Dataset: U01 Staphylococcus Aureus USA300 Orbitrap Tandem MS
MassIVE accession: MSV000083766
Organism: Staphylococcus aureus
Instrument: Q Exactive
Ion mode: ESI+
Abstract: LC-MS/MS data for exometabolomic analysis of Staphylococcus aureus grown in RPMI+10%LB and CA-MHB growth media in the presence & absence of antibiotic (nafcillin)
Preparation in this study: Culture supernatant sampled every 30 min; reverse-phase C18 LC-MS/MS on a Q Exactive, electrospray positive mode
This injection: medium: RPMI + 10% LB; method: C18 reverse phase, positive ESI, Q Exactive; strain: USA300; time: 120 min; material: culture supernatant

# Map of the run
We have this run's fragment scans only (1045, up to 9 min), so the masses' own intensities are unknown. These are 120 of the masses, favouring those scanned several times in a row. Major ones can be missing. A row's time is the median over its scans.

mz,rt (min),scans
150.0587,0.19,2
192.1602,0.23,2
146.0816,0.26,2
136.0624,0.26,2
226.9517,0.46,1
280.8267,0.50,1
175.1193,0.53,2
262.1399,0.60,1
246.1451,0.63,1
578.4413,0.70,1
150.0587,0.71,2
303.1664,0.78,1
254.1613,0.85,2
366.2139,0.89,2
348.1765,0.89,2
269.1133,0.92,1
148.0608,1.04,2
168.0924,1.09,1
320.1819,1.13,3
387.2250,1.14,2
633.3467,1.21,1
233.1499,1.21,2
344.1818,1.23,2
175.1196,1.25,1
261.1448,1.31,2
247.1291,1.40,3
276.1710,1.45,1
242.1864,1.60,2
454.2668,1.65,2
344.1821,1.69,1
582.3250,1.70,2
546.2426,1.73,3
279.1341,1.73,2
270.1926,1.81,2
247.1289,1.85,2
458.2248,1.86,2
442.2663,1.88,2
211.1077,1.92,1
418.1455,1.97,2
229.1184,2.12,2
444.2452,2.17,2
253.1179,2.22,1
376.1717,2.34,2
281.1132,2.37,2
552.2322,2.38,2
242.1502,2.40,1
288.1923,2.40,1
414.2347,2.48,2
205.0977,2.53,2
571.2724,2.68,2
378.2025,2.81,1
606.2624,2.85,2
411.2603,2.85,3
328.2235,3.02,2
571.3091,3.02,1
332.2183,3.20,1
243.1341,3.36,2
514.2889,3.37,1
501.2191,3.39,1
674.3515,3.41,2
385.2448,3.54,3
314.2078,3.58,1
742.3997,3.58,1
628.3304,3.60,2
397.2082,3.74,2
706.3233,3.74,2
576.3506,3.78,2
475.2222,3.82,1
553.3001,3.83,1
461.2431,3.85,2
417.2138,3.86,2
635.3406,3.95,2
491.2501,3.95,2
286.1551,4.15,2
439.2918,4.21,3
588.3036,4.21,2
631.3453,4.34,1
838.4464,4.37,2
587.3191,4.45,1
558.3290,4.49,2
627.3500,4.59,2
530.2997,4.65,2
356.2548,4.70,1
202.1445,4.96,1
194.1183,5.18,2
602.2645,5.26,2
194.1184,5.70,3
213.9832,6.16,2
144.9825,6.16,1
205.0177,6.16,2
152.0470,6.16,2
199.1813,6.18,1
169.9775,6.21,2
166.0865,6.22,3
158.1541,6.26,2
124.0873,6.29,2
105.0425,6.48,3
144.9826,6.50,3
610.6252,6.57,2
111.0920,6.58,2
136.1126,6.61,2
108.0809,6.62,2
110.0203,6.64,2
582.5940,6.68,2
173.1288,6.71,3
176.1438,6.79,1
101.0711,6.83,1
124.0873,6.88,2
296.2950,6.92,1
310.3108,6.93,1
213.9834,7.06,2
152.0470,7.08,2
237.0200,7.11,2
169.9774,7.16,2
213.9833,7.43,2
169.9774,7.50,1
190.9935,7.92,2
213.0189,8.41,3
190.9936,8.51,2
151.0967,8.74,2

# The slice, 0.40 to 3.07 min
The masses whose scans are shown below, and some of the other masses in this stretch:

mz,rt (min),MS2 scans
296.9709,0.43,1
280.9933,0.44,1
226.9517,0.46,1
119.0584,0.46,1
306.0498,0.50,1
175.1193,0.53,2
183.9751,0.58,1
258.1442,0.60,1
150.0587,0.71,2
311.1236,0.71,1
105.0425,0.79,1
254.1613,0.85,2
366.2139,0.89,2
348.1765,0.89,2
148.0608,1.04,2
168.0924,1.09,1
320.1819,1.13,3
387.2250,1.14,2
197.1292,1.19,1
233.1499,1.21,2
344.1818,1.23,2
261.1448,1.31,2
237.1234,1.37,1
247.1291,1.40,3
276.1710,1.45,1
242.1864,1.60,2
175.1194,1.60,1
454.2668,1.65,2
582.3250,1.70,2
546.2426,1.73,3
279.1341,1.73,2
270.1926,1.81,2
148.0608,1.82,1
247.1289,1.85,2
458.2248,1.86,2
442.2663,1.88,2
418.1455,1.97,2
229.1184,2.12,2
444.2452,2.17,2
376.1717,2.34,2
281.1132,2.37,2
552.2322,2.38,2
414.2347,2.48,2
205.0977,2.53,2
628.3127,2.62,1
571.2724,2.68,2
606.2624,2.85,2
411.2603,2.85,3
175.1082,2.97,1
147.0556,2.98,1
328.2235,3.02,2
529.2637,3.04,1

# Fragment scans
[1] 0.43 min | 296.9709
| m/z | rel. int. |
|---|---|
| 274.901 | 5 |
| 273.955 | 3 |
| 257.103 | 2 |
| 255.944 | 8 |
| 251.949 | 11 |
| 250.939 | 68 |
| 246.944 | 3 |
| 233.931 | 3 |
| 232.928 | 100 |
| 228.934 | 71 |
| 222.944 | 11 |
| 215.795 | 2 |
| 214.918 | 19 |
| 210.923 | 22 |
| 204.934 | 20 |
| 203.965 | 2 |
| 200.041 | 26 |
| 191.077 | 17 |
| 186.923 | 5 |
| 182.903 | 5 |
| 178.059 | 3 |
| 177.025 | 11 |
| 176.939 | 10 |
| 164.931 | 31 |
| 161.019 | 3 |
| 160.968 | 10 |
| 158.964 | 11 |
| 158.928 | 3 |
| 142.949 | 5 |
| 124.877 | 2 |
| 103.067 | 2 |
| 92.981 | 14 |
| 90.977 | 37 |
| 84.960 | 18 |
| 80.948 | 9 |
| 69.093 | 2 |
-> Likely inorganic or metal-containing ion.

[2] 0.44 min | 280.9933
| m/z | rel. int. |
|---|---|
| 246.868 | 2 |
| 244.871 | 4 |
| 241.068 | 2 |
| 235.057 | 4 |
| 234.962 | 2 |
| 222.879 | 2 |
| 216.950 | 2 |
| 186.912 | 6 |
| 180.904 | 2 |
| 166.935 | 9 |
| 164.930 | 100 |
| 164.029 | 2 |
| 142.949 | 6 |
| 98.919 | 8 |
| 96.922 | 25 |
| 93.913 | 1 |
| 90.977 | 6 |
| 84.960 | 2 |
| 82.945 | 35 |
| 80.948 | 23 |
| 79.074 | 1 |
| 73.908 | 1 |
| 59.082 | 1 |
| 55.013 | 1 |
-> Likely inorganic or metal-containing ion.

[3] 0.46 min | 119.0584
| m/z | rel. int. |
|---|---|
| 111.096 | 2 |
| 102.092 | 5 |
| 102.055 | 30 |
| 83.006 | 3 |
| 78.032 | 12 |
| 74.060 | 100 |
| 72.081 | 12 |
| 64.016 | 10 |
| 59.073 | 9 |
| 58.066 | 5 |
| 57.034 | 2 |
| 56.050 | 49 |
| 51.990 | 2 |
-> Low-mass fragments fit 102.055 C4H8NO2+, 74.060 C3H8NO+, 58.066 C3H8N+, 56.050 C3H6N+. No formula scored well. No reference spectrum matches.

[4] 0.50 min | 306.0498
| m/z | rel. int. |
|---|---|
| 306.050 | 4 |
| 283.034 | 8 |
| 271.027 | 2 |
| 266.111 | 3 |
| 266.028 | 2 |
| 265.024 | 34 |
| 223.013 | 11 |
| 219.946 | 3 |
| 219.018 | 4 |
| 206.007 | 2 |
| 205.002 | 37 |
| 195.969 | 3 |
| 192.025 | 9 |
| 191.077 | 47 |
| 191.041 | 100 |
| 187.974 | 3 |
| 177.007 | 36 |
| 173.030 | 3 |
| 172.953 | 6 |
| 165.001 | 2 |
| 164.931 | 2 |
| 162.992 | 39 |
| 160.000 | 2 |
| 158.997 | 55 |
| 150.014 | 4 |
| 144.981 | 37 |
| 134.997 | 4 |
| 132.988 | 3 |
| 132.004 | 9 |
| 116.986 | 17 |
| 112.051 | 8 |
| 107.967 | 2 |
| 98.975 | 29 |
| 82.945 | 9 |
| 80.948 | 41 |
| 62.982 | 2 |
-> Losses from the precursor: C5H7NO3 to 177.007. Low-mass fragments fit 112.051 C4H6N3O+. No formula scored well. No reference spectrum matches.

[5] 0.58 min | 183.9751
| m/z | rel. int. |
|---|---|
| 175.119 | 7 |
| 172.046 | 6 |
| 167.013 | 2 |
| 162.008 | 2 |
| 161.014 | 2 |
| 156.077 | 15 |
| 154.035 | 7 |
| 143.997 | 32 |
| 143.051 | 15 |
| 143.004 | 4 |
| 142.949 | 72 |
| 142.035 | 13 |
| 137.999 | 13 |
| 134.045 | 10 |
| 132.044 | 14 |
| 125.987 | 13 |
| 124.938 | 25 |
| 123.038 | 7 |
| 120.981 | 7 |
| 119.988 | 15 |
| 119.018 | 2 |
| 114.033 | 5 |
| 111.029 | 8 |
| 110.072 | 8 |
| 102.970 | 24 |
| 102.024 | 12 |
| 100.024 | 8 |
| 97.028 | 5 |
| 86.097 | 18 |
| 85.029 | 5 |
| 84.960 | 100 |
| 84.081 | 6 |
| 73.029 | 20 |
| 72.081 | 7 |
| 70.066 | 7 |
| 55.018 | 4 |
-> No formula scored well. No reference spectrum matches.

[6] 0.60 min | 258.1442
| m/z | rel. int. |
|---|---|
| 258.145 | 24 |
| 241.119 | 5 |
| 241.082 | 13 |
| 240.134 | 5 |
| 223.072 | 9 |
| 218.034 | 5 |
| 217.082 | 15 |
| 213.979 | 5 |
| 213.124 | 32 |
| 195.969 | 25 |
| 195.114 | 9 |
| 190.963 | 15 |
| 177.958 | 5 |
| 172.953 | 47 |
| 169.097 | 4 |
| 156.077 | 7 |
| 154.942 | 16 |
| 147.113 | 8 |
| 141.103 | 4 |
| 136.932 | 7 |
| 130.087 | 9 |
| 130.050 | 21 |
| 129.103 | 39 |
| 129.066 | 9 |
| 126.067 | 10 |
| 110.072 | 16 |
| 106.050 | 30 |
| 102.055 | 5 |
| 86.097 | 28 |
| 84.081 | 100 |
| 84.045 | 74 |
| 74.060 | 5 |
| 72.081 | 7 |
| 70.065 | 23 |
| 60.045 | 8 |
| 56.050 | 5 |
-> Best ion formula, uncertain: C11H20N3O4+.
Fragment ions: 56.050: C3H6N+ | 60.045: C2H6NO+ | 70.065: C4H8N+ | 72.081: C4H10N+ | 74.060: C3H8NO+ | 84.045: C4H6NO+ | 84.081: C5H10N+ | 86.097: C5H12N+ | 102.055: C4H8NO2+ | 106.050: C3H8NO3+ | 110.072: C5H8N3+ | 126.067: C5H8N3O+ | 129.066: C5H9N2O2+ | 129.103: C6H13N2O+ | 130.050: C5H8NO3+ | 130.087: C6H12NO2+ | 141.103: C7H13N2O+ | 147.113: C6H15N2O2+ | 156.077: C6H10N3O2+ | 169.097: C8H13N2O2+ (C3H7NO2 lost) | 195.114: C10H15N2O2+ (CH5NO2 lost) | 213.124: C10H17N2O3+ (CH3NO lost) | 240.134: C11H18N3O3+ (H2O lost) | 241.119: C11H17N2O4+ (NH3 lost) | 258.145: C11H20N3O4+ precursor

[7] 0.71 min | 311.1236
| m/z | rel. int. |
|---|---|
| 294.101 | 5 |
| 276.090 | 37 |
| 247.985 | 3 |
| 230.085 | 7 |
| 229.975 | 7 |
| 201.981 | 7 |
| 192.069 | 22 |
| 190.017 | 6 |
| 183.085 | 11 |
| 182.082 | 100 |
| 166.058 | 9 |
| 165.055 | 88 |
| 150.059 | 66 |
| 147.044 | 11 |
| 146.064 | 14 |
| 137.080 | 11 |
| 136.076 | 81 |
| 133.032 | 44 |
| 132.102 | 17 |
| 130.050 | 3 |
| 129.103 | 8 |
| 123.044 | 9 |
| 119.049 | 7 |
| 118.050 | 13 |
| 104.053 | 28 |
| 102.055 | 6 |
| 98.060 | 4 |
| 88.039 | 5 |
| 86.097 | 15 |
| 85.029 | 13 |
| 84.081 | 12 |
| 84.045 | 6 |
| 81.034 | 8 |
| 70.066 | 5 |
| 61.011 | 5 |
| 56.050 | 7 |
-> Best ion formula, uncertain: C12H20N2NaO6+. This spectrum alone may not be enough to confirm it.
Ranked candidates for C12H20N2O6 [M+Na]+: 0.12 CC(=O)NC(CCC(=O)NC(C(=O)O)C(C)C)C(=O)O (in silico) | 0.05 CCCC(NC(=O)CCC(NC(C)=O)C(=O)O)C(=O)O | 0.83 something else
Fragment ions: 56.050: C3H6N+ | 70.066: C4H8N+ | 81.034: C5H5O+ | 84.045: C4H6NO+ | 84.081: C5H10N+ | 85.029: C4H5O2+ | 86.097: C5H12N+ | 88.039: C3H6NO2+ | 98.060: C5H8NO+ | 102.055: C4H8NO2+ | 118.050: C4H8NO3+ | 119.049: C8H7O+ | 123.044: C7H7O2+ | 129.103: C6H13N2O+ | 132.102: C6H14NO2+ | 136.076: C8H10NO+ | 147.044: C9H7O2+ | 165.055: C9H9O3+ | 182.082: C9H12NO3+

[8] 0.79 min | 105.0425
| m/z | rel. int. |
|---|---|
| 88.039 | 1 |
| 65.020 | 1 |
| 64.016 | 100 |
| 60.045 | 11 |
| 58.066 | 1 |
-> Best ion formula, uncertain: C4H6N2Na+.
Fragment ions: 64.016: C2H3NNa+ (C2H3N lost)

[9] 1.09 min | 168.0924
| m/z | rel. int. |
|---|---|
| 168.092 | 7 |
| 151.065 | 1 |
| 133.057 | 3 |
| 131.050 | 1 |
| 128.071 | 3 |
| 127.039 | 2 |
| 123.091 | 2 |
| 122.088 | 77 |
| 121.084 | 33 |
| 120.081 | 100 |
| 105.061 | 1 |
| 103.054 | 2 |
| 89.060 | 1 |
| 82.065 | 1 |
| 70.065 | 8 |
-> Best ion formula, uncertain: C9H12NO2+. The selected precursor is its M+2 isotope peak.

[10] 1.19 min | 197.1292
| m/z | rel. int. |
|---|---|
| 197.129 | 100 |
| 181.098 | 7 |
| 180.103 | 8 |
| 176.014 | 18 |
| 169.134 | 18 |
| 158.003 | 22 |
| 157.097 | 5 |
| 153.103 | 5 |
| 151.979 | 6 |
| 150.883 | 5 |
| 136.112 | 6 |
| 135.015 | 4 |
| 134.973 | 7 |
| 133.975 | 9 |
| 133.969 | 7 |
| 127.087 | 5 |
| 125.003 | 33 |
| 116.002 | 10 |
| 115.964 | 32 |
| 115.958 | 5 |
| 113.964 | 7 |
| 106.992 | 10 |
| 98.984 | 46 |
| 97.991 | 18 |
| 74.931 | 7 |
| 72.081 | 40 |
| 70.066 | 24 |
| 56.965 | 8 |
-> Best ion formula, uncertain: C10H17N2O2+. This ion alone may not settle the call.

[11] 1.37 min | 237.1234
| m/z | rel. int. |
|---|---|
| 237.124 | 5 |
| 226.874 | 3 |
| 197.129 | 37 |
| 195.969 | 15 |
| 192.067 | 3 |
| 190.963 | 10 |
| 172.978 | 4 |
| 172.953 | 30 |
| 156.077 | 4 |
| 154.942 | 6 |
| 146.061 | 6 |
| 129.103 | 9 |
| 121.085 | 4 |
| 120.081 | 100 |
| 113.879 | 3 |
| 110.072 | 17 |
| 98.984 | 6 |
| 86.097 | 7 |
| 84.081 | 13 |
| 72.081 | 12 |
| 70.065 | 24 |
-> C12H17N2O3+; most likely C12H16N2O3 as [M+H]+. No structure assigned.
Fragment ions: 70.065: C4H8N+ | 72.081: C4H10N+ | 84.081: C5H10N+ | 86.097: C5H12N+ | 120.081: C8H10N+ | 129.103: C6H13N2O+ | 146.061: C9H8NO+ (C3H9NO2 lost) | 237.124: C12H17N2O3+ precursor

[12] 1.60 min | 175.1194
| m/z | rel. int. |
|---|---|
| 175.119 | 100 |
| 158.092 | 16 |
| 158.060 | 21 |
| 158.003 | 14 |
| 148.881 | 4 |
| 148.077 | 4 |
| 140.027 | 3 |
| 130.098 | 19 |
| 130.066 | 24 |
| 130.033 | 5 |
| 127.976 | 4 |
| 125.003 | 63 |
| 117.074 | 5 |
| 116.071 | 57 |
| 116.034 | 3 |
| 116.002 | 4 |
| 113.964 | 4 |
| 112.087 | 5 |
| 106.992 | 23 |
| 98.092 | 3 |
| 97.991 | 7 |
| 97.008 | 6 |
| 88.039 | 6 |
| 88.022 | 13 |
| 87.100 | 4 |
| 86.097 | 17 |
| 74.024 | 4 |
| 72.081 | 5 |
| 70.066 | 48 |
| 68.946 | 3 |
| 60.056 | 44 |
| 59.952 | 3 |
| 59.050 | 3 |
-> [M+H]+ of C6H14N4O2: Arginine, NC(N)=NCCCC(N)C(=O)O.
Ranked candidates for C6H14N4O2 [M+H]+: 0.90 Arginine, NC(N)=NCCCC(N)C(=O)O | 0.10 something else
Fragment ions: 59.050: C3H7O+ | 70.066: C4H8N+ | 72.081: C4H10N+ | 74.024: C2H4NO2+ | 86.097: C5H12N+ (CH3N3O2 lost) | 88.039: C3H6NO2+ (C3H9N3 lost) | 112.087: C5H10N3+ (CH5NO2 lost) | 116.071: C5H10NO2+ (piece *CCCC(N)C(=O)O) | 130.098: C5H12N3O+ (CH3NO lost) | 158.092: C6H12N3O2+ (NH3 lost) | 175.119: C6H15N4O2+ precursor

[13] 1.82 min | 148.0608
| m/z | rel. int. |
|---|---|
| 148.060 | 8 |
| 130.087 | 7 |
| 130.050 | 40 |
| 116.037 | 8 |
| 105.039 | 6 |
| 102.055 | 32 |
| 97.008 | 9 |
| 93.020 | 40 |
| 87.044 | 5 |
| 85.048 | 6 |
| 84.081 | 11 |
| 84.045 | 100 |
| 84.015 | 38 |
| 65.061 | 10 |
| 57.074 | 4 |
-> Tentatively glutamic acid, NC(CCC(=O)O)C(=O)O (C5H9NO4, [M+H]+). Likely class: Carboxylic acids and derivatives.
Ranked candidates for C5H9NO4 [M+H]+: 0.63 glutamic acid, NC(CCC(=O)O)C(=O)O | 0.04 4,5-dihydroxypyrrolidine-2-carboxylic acid, O=C(O)C1CC(O)C(O)N1 | 0.33 something else
Fragment ions: 84.045: C4H6NO+ (CH2O2 + H2O lost) | 87.044: C4H7O2+ (CH3NO2 lost) | 93.020: C5H3NO+• | 102.055: C4H8NO2+ (CH2O2 lost) | 130.050: C5H8NO3+ (H2O lost) | 148.060: C5H10NO4+ precursor

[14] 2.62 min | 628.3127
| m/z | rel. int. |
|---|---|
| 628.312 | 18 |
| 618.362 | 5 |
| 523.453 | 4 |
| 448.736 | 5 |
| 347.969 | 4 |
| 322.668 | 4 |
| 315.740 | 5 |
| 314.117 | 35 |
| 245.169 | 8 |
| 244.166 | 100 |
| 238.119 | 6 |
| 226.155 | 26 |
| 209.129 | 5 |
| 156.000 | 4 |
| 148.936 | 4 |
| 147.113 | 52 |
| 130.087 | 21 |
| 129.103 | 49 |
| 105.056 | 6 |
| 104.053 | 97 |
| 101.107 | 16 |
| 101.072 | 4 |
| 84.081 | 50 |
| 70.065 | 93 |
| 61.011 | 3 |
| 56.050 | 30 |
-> C27H46N7O8S+; most likely C27H45N7O8S as [M+H]+. No structure assigned.
Ranked candidates for C27H45N7O8S [M+H]+: 0.14 CSCCC(NC(=O)C(C)NC(=O)C1CCC(=O)N1)C(=O)NC(C)C(=O)N1CCCC1C(=O)NC(CCCCN)C(=O)O (in silico) | 0.86 something else
Fragment ions: 56.050: C3H6N+ | 70.065: C4H8N+ | 84.081: C5H10N+ | 101.107: C5H13N2+ | 104.053: C4H10NS+ | 129.103: C6H13N2O+ | 130.087: C6H12NO2+ | 147.113: C6H15N2O2+ | 209.129: C11H17N2O2+ | 226.155: C11H20N3O2+ | 238.119: C11H16N3O3+ | 244.166: C11H22N3O3+ | 628.312: C27H46N7O8S+ precursor

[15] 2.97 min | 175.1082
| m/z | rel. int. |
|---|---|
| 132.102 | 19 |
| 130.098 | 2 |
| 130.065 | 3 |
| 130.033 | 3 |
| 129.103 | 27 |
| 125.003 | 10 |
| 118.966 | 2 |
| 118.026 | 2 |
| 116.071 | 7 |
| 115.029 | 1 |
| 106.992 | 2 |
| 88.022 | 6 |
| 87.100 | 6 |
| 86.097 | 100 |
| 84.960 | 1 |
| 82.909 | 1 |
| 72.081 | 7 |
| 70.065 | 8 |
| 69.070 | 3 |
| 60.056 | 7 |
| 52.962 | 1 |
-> [M+H]+ of C7H14N2O3; a weak lead is 2-(carbamoylamino)-3-methylpentanoic acid, CCC(C)C(NC(N)=O)C(=O)O or something close to it.
Ranked candidates for C7H14N2O3 [M+H]+: 0.40 2-(carbamoylamino)-3-methylpentanoic acid, CCC(C)C(NC(N)=O)C(=O)O | 0.04 CC(C)CC(NC(N)=O)C(=O)O | 0.56 something else
Fragment ions: 70.065: C4H8N+ | 72.081: C4H10N+ | 86.097: C5H12N+ (C2H3NO3 lost) | 116.071: C5H10NO2+ (C2H5NO lost) | 129.103: C6H13N2O+ (CH2O2 lost) | 132.102: C6H14NO2+ (HNCO lost)

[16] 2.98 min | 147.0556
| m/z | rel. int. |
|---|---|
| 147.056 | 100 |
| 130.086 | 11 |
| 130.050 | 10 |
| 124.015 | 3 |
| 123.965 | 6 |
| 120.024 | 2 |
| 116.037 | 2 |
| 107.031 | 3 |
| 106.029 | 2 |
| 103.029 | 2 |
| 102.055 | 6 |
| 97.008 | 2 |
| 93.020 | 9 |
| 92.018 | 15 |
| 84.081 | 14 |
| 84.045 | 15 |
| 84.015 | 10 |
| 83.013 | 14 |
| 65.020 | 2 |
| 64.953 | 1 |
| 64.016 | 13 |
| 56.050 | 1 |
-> Low-mass fragments fit 84.081 C5H10N+. No formula scored well. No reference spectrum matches.

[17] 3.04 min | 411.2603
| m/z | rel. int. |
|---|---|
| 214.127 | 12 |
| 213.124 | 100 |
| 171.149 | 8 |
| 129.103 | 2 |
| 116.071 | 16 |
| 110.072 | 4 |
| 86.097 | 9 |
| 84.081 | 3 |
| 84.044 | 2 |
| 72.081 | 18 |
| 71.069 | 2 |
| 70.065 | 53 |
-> [M+H]+ of C20H34N4O5; probably CC(C)C(N)C(=O)NC(C(=O)N1CCCC1C(=O)N1CCCC1C(=O)O)C(C)C or a near isomer. Likely class: Polypeptides.
Fragment ions: 70.065: C4H8N+ | 72.081: C4H10N+ | 86.097: C5H12N+ | 110.072: C5H8N3+ | 116.071: C5H10NO2+ | 171.149: C9H19N2O+ | 213.124: C10H17N2O3+

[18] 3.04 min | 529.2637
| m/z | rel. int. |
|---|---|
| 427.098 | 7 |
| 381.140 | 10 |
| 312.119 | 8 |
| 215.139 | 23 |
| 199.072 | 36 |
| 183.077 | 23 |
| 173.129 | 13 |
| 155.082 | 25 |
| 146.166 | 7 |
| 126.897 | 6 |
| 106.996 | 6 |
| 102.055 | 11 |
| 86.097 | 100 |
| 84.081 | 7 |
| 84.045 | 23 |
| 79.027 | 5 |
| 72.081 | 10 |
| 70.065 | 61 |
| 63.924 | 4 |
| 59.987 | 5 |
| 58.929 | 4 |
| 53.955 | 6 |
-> Low-mass fragments fit 146.166 C7H20N3+, 102.055 C4H8NO2+, 86.097 C5H12N+, 84.081 C5H10N+, 84.045 C4H6NO+, 72.081 C4H10N+, 70.065 C4H8N+. No formula scored well. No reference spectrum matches.

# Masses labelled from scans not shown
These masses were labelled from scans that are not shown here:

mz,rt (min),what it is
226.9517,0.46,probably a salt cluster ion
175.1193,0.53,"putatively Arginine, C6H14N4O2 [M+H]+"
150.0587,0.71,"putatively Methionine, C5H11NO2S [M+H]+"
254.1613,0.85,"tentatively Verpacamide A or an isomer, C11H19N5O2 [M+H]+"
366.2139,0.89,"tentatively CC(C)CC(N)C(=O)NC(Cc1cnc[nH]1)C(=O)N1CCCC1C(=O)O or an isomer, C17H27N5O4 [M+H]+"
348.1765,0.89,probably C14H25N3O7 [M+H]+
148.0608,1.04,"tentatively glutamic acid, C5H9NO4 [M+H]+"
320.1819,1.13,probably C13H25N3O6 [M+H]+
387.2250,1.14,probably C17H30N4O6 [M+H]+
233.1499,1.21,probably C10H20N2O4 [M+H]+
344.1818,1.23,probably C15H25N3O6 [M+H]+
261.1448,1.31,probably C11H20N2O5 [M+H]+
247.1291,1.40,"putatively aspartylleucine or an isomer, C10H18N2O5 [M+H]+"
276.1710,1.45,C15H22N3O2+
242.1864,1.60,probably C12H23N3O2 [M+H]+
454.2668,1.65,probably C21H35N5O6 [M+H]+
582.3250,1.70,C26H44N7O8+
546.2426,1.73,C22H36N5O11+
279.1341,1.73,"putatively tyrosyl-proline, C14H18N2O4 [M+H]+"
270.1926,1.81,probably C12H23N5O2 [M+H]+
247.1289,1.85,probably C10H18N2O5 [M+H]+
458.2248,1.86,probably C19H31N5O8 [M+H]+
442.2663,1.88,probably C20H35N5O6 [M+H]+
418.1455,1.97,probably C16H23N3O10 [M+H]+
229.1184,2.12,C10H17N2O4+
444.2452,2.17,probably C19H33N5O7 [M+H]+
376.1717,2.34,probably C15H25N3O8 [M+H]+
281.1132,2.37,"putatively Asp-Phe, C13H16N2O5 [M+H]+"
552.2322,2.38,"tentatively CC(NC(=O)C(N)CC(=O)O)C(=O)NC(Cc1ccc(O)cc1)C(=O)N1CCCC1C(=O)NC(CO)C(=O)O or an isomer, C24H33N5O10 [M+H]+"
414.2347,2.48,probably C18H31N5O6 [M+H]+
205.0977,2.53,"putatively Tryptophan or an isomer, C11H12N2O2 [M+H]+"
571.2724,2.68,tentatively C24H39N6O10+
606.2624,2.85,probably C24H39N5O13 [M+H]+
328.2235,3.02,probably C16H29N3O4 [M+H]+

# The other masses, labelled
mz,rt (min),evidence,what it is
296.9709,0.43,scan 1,probably an inorganic or metal-containing ion
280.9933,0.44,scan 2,probably an inorganic or metal-containing ion
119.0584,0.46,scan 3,unlabelled
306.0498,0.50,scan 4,unlabelled
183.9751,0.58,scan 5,unlabelled
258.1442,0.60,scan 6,tentatively C11H20N3O4+
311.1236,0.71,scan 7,tentatively C12H20N2NaO6+
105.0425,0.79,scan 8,tentatively C4H6N2Na+
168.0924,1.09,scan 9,perhaps an isotope peak of C9H12NO2+
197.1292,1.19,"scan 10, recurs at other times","tentatively C10H17N2O2+ (perhaps background, or a peak's tail)"
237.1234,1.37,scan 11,probably C12H16N2O3 [M+H]+
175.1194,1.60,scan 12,"Arginine, C6H14N4O2 [M+H]+"
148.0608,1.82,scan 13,"tentatively glutamic acid, C5H9NO4 [M+H]+"
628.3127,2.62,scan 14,probably C27H45N7O8S [M+H]+
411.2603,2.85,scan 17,"likely CC(C)C(N)C(=O)NC(C(=O)N1CCCC1C(=O)N1CCCC1C(=O)O)C(C)C or an isomer, C20H34N4O5 [M+H]+"
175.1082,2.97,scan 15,"tentatively 2-(carbamoylamino)-3-methylpentanoic acid or an isomer, C7H14N2O3 [M+H]+"
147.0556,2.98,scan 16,unlabelled
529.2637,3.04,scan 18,unlabelled